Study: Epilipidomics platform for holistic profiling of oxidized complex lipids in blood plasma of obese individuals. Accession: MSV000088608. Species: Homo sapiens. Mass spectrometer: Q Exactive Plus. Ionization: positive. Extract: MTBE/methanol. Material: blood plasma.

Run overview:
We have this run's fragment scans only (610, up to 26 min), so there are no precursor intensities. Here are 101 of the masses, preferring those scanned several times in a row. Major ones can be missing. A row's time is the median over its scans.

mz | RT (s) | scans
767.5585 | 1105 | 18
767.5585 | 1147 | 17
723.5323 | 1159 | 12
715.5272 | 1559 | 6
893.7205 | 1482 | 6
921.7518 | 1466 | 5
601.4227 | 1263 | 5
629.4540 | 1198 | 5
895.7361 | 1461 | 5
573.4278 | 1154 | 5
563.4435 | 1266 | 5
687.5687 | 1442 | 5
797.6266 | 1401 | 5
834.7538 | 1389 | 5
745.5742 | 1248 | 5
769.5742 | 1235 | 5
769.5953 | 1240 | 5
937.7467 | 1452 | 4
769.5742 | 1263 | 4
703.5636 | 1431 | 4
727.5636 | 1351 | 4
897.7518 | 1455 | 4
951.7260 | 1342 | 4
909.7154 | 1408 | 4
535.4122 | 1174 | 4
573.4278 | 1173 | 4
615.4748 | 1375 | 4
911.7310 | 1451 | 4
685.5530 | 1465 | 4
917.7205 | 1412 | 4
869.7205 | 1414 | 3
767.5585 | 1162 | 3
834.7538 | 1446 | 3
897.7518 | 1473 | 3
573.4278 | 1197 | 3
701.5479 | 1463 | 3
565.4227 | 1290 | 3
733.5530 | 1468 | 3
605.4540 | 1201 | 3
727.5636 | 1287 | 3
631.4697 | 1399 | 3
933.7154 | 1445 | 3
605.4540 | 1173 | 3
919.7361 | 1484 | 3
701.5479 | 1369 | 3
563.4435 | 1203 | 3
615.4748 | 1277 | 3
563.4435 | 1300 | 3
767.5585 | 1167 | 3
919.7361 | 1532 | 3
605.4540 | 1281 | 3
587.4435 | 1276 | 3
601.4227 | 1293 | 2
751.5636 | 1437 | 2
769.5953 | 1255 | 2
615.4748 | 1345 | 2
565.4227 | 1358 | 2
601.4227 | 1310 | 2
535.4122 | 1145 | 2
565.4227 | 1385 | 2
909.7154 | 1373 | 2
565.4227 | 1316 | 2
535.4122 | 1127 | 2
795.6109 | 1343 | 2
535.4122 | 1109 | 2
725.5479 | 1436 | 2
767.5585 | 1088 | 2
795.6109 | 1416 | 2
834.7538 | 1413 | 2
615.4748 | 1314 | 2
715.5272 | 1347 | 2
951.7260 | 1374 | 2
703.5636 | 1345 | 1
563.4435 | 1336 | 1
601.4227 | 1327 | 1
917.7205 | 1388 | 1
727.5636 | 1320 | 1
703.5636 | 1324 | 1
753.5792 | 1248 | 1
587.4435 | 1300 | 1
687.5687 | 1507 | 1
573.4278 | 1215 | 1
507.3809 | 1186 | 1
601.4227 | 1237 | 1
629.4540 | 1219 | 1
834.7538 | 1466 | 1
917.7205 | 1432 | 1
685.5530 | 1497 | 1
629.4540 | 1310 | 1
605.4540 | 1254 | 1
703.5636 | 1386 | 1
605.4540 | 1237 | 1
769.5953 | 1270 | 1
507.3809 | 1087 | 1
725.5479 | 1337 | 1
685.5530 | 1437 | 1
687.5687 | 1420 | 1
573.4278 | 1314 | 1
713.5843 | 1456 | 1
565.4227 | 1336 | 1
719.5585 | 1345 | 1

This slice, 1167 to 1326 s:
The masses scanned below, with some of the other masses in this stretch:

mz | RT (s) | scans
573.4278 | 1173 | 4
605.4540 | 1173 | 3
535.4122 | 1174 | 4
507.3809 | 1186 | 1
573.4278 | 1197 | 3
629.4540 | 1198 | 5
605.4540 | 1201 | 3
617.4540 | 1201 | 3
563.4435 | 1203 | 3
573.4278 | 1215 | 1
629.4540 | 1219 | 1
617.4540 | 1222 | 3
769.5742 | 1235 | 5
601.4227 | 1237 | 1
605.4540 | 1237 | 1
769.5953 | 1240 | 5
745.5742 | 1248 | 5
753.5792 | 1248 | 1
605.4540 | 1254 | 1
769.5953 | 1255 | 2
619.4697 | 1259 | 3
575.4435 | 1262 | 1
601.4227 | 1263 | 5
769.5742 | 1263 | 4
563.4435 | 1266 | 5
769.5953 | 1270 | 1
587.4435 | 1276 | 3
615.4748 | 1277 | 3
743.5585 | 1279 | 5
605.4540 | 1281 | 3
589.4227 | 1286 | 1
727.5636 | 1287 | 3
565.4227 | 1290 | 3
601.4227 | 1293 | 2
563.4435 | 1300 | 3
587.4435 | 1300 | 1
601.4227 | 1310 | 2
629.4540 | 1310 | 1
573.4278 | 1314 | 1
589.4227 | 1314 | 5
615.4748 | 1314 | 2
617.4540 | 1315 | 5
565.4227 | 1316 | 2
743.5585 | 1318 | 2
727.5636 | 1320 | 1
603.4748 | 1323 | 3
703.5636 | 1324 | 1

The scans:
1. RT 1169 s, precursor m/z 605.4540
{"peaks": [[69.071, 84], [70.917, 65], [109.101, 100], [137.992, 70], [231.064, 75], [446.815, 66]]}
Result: Tentatively the lipid PA O-30:1 (C33H65O7P, [M+H]+).
Assigned peaks: 69.071: C5H9+ | 109.101: C8H13+ | 231.064: C6H16O7P+

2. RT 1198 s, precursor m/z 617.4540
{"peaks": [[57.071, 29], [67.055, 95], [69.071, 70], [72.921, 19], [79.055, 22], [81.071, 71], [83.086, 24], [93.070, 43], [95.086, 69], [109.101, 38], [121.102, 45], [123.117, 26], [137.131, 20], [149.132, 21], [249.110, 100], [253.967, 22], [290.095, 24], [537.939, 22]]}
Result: Low-mass fragments fit 123.117 C9H15+, 121.102 C9H13+, 109.101 C8H13+, 95.086 C7H11+, 93.070 C7H9+, 83.086 C6H11+, 81.071 C6H9+, 79.055 C6H7+.

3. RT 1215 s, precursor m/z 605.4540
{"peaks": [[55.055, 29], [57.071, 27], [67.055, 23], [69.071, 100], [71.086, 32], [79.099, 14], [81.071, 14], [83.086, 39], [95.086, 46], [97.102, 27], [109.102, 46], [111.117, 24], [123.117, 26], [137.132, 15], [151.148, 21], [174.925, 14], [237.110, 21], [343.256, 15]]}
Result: Low-mass fragments fit 123.117 C9H15+, 111.117 C8H15+, 109.102 C8H13+, 97.102 C7H13+, 95.086 C7H11+, 83.086 C6H11+, 69.071 C5H9+, 67.055 C5H7+.

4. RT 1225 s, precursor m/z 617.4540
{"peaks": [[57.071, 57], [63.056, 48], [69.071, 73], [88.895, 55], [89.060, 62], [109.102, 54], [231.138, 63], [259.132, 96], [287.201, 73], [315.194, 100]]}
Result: Tentatively the lipid PA 31:0 (C34H67O8P, [M+H-H2O]+).
Assigned peaks: 57.071: C4H9+ | 69.071: C5H9+ | 109.102: C8H13+ | 259.132: C9H24O6P+ | 287.201: C19H27O2+ | 315.194: C13H32O6P+

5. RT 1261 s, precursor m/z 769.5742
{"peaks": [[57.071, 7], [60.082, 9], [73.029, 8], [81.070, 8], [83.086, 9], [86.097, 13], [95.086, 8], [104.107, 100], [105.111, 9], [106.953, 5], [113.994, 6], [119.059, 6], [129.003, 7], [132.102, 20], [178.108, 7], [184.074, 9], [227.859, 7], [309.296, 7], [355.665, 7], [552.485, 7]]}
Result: Low-mass fragments fit 104.107 C5H14NO+, 95.086 C7H11+, 86.097 C5H12N+, 83.086 C6H11+, 81.070 C6H9+, 73.029 C3H5O2+. Commonly read as 104.107 (choline), though other structures fit.

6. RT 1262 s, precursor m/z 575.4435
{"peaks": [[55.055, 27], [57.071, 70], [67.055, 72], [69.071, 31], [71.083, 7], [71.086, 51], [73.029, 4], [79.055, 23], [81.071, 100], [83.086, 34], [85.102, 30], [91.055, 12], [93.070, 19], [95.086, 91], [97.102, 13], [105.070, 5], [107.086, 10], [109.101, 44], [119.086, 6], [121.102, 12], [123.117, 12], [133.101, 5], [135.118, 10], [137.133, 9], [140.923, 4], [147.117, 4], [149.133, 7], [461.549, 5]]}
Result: Low-mass fragments fit 149.133 C11H17+, 137.133 C10H17+, 135.118 C10H15+, 123.117 C9H15+, 121.102 C9H13+, 119.086 C9H11+, 109.101 C8H13+, 107.086 C8H11+, 97.102 C7H13+, 95.086 C7H11+, 93.070 C7H9+, 91.055 C7H7+, 85.102 C6H13+, 83.086 C6H11+, 81.071 C6H9+, 79.055 C6H7+, 71.086 C5H11+.

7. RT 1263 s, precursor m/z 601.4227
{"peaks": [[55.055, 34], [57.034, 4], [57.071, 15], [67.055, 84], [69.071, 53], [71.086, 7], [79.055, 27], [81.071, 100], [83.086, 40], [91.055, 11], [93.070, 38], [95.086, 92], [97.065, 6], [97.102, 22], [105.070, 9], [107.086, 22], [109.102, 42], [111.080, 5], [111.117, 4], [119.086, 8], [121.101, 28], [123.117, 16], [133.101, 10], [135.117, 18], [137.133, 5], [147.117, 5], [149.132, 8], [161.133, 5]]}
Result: Low-mass fragments fit 137.133 C10H17+, 123.117 C9H15+, 121.101 C9H13+, 119.086 C9H11+, 109.102 C8H13+, 107.086 C8H11+, 105.070 C8H9+, 97.102 C7H13+, 97.065 C6H9O+, 95.086 C7H11+, 93.070 C7H9+, 91.055 C7H7+, 83.086 C6H11+, 81.071 C6H9+, 79.055 C6H7+, 71.086 C5H11+.

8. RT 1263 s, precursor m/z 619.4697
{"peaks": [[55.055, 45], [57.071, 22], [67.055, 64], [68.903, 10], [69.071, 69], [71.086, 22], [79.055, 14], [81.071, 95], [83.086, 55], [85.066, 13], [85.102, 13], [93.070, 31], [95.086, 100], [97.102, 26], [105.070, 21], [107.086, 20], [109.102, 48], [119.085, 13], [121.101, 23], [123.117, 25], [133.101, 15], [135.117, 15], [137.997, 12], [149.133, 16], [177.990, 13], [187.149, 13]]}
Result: Best ion formula, uncertain: C41H63O4+.
Assigned peaks: 55.055: C4H7+ | 57.071: C4H9+ | 67.055: C5H7+ | 69.071: C5H9+ | 71.086: C5H11+ | 79.055: C6H7+ | 81.071: C6H9+ | 83.086: C6H11+ | 85.066: C5H9O+ | 85.102: C6H13+ | 93.070: C7H9+ | 95.086: C7H11+ | 97.102: C7H13+ | 105.070: C8H9+ | 107.086: C8H11+ | 109.102: C8H13+ | 119.085: C9H11+ | 121.101: C9H13+ | 123.117: C9H15+ | 133.101: C10H13+ | 135.117: C10H15+ | 149.133: C11H17+ | 187.149: C14H19+

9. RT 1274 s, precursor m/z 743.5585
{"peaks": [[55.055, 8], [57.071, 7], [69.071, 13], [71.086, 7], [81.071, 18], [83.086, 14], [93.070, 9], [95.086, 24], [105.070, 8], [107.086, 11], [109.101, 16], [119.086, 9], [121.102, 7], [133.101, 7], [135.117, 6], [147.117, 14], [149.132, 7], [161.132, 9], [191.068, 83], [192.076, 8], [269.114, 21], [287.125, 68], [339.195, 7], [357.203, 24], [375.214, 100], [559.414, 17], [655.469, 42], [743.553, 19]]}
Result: Best ion formula, uncertain: C47H76NaO5+.

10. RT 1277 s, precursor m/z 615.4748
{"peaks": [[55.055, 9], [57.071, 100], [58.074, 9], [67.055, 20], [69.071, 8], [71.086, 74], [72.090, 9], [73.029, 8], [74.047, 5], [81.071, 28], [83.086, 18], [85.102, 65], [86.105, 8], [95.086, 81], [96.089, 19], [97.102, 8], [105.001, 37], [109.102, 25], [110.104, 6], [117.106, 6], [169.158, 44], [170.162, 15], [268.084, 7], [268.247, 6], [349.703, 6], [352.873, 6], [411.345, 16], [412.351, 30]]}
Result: Low-mass fragments fit 109.102 C8H13+, 97.102 C7H13+, 95.086 C7H11+, 85.102 C6H13+, 83.086 C6H11+, 81.071 C6H9+, 73.029 C3H5O2+, 71.086 C5H11+.

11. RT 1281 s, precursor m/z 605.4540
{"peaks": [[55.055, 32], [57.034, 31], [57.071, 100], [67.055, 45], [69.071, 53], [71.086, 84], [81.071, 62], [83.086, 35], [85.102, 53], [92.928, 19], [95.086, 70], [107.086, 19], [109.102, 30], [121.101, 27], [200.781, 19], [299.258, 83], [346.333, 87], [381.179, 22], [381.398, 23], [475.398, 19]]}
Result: Low-mass fragments fit 109.102 C8H13+, 107.086 C8H11+, 95.086 C7H11+, 85.102 C6H13+, 83.086 C6H11+, 81.071 C6H9+, 71.086 C5H11+.

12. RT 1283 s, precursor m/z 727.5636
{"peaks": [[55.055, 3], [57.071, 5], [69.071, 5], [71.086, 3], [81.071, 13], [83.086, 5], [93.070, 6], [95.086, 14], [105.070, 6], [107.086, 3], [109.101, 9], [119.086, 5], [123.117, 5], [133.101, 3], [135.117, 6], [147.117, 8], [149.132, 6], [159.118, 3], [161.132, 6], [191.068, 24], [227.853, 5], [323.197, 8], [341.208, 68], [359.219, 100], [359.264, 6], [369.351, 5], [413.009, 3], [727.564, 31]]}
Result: Best ion formula, uncertain: C47H76NaO4+.

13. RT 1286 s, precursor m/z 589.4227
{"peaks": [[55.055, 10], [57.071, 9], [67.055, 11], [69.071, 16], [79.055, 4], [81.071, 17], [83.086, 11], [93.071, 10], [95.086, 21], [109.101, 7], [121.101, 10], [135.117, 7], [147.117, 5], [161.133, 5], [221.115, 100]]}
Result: Low-mass fragments fit 109.101 C8H13+, 95.086 C7H11+, 93.071 C7H9+, 83.086 C6H11+, 81.071 C6H9+.

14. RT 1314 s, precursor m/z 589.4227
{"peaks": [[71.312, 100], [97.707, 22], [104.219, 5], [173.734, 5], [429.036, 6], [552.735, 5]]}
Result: Best ion formula, uncertain: C32H62O7P+. This scan alone may not settle the call. Much of the strong signal is not assigned to this ion.

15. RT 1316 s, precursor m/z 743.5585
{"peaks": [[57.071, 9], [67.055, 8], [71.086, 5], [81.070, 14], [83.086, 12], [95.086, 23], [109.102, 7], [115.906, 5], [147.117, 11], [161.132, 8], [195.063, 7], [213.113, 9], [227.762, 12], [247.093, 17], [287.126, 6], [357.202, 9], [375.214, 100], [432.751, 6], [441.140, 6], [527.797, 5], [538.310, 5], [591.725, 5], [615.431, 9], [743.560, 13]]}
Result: Low-mass fragments fit 109.102 C8H13+, 95.086 C7H11+, 83.086 C6H11+, 81.070 C6H9+, 71.086 C5H11+, 67.055 C5H7+.

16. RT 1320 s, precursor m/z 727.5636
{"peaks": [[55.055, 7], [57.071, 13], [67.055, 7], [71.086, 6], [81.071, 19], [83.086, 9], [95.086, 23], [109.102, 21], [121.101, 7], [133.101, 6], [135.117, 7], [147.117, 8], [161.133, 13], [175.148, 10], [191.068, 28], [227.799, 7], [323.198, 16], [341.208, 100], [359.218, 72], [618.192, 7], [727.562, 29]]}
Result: Best ion formula, uncertain: C47H76NaO4+.

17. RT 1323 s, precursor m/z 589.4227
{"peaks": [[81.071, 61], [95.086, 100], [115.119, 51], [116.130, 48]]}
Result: Best ion formula, uncertain: C32H62O7P+. This scan alone may not settle the call.
Assigned peaks: 81.071: C6H9+ | 95.086: C7H11+

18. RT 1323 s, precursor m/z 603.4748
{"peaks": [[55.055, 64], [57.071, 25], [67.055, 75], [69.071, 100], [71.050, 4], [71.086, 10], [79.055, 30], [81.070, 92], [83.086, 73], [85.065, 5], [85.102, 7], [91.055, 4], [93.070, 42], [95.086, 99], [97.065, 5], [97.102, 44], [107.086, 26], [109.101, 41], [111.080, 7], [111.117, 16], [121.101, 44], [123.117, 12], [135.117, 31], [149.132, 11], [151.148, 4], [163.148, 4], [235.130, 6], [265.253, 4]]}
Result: Ranked ion formulas (unconfirmed): C34H68O6P+, score 0.54. Top candidate: [M+H]+ of C34H67O6P. Assuming C34H68O6P+: peaks explained: 149.132 C11H17+, 135.117 C10H15+, 123.117 C9H15+, 121.101 C9H13+, 111.117 C8H15+, 111.080 C7H11O+, 109.101 C8H13+, 107.086 C8H11+, 97.102 C7H13+, 97.065 C6H9O+, 95.086 C7H11+, 93.070 C7H9+, 85.102 C6H13+, 85.065 C5H9O+, 83.086 C6H11+, 81.070 C6H9+, 79.055 C6H7+, 71.086 C5H11+, 71.050 C4H7O+, 69.071 C5H9+, 67.055 C5H7+, 57.071 C4H9+, 55.055 C4H7+.

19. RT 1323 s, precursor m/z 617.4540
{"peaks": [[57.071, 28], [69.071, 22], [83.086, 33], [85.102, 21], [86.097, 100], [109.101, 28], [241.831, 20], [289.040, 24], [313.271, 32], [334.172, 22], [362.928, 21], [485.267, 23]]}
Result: Low-mass fragments fit 109.101 C8H13+, 86.097 C5H12N+, 85.102 C6H13+, 83.086 C6H11+. Commonly read as 86.097 (leucine or isoleucine immonium), though other structures fit.

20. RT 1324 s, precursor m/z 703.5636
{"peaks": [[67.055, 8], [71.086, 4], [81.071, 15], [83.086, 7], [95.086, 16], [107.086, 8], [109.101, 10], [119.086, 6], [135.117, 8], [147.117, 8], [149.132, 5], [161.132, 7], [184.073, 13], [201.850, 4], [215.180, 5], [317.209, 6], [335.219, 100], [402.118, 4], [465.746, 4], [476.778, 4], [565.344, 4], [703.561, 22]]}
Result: Best ion formula, uncertain: C45H76NaO4+.

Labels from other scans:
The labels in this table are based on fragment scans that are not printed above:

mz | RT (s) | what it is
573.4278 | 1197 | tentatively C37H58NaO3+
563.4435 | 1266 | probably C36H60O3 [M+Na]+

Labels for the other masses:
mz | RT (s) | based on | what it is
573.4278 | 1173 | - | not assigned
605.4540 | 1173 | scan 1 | tentatively PA O-30:1, C33H65O7P [M+H]+
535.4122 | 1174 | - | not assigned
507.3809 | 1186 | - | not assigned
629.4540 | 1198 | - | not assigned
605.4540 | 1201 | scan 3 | not assigned
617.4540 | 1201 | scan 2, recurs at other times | not assigned (perhaps background, or a peak's tail)
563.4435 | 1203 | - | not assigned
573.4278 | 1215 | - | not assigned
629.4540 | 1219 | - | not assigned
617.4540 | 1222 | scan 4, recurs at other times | tentatively PA 31:0, C34H67O8P [M+H-H2O]+ (perhaps background, or a peak's tail)
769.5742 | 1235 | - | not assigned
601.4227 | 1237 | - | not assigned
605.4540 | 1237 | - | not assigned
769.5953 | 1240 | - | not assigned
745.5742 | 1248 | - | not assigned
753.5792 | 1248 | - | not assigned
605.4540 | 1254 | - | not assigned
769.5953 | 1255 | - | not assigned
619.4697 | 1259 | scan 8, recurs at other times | tentatively C41H63O4+ (perhaps background, or a peak's tail)
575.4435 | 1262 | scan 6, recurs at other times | not assigned (perhaps background, or a peak's tail)
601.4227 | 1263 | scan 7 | not assigned
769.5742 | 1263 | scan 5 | not assigned
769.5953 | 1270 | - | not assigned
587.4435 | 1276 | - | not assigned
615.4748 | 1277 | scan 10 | not assigned
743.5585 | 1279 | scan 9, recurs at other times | tentatively C47H76NaO5+ (perhaps background, or a peak's tail)
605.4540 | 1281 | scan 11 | not assigned
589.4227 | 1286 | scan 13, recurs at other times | not assigned (perhaps background, or a peak's tail)
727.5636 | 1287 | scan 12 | tentatively C47H76NaO4+
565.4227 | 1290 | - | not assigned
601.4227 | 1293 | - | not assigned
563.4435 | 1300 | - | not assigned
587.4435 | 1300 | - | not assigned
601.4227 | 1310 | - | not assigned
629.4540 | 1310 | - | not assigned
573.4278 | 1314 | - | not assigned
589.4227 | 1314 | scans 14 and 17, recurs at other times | tentatively C32H62O7P+ (the spectrum may be mixed) (perhaps background, or a peak's tail)
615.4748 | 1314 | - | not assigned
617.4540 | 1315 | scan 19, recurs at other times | not assigned (perhaps background, or a peak's tail)
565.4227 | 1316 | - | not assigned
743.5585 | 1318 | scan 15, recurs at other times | not assigned (perhaps background, or a peak's tail)
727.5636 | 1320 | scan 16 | tentatively C47H76NaO4+
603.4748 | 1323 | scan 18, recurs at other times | not assigned (perhaps background, or a peak's tail)
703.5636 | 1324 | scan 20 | tentatively C45H76NaO4+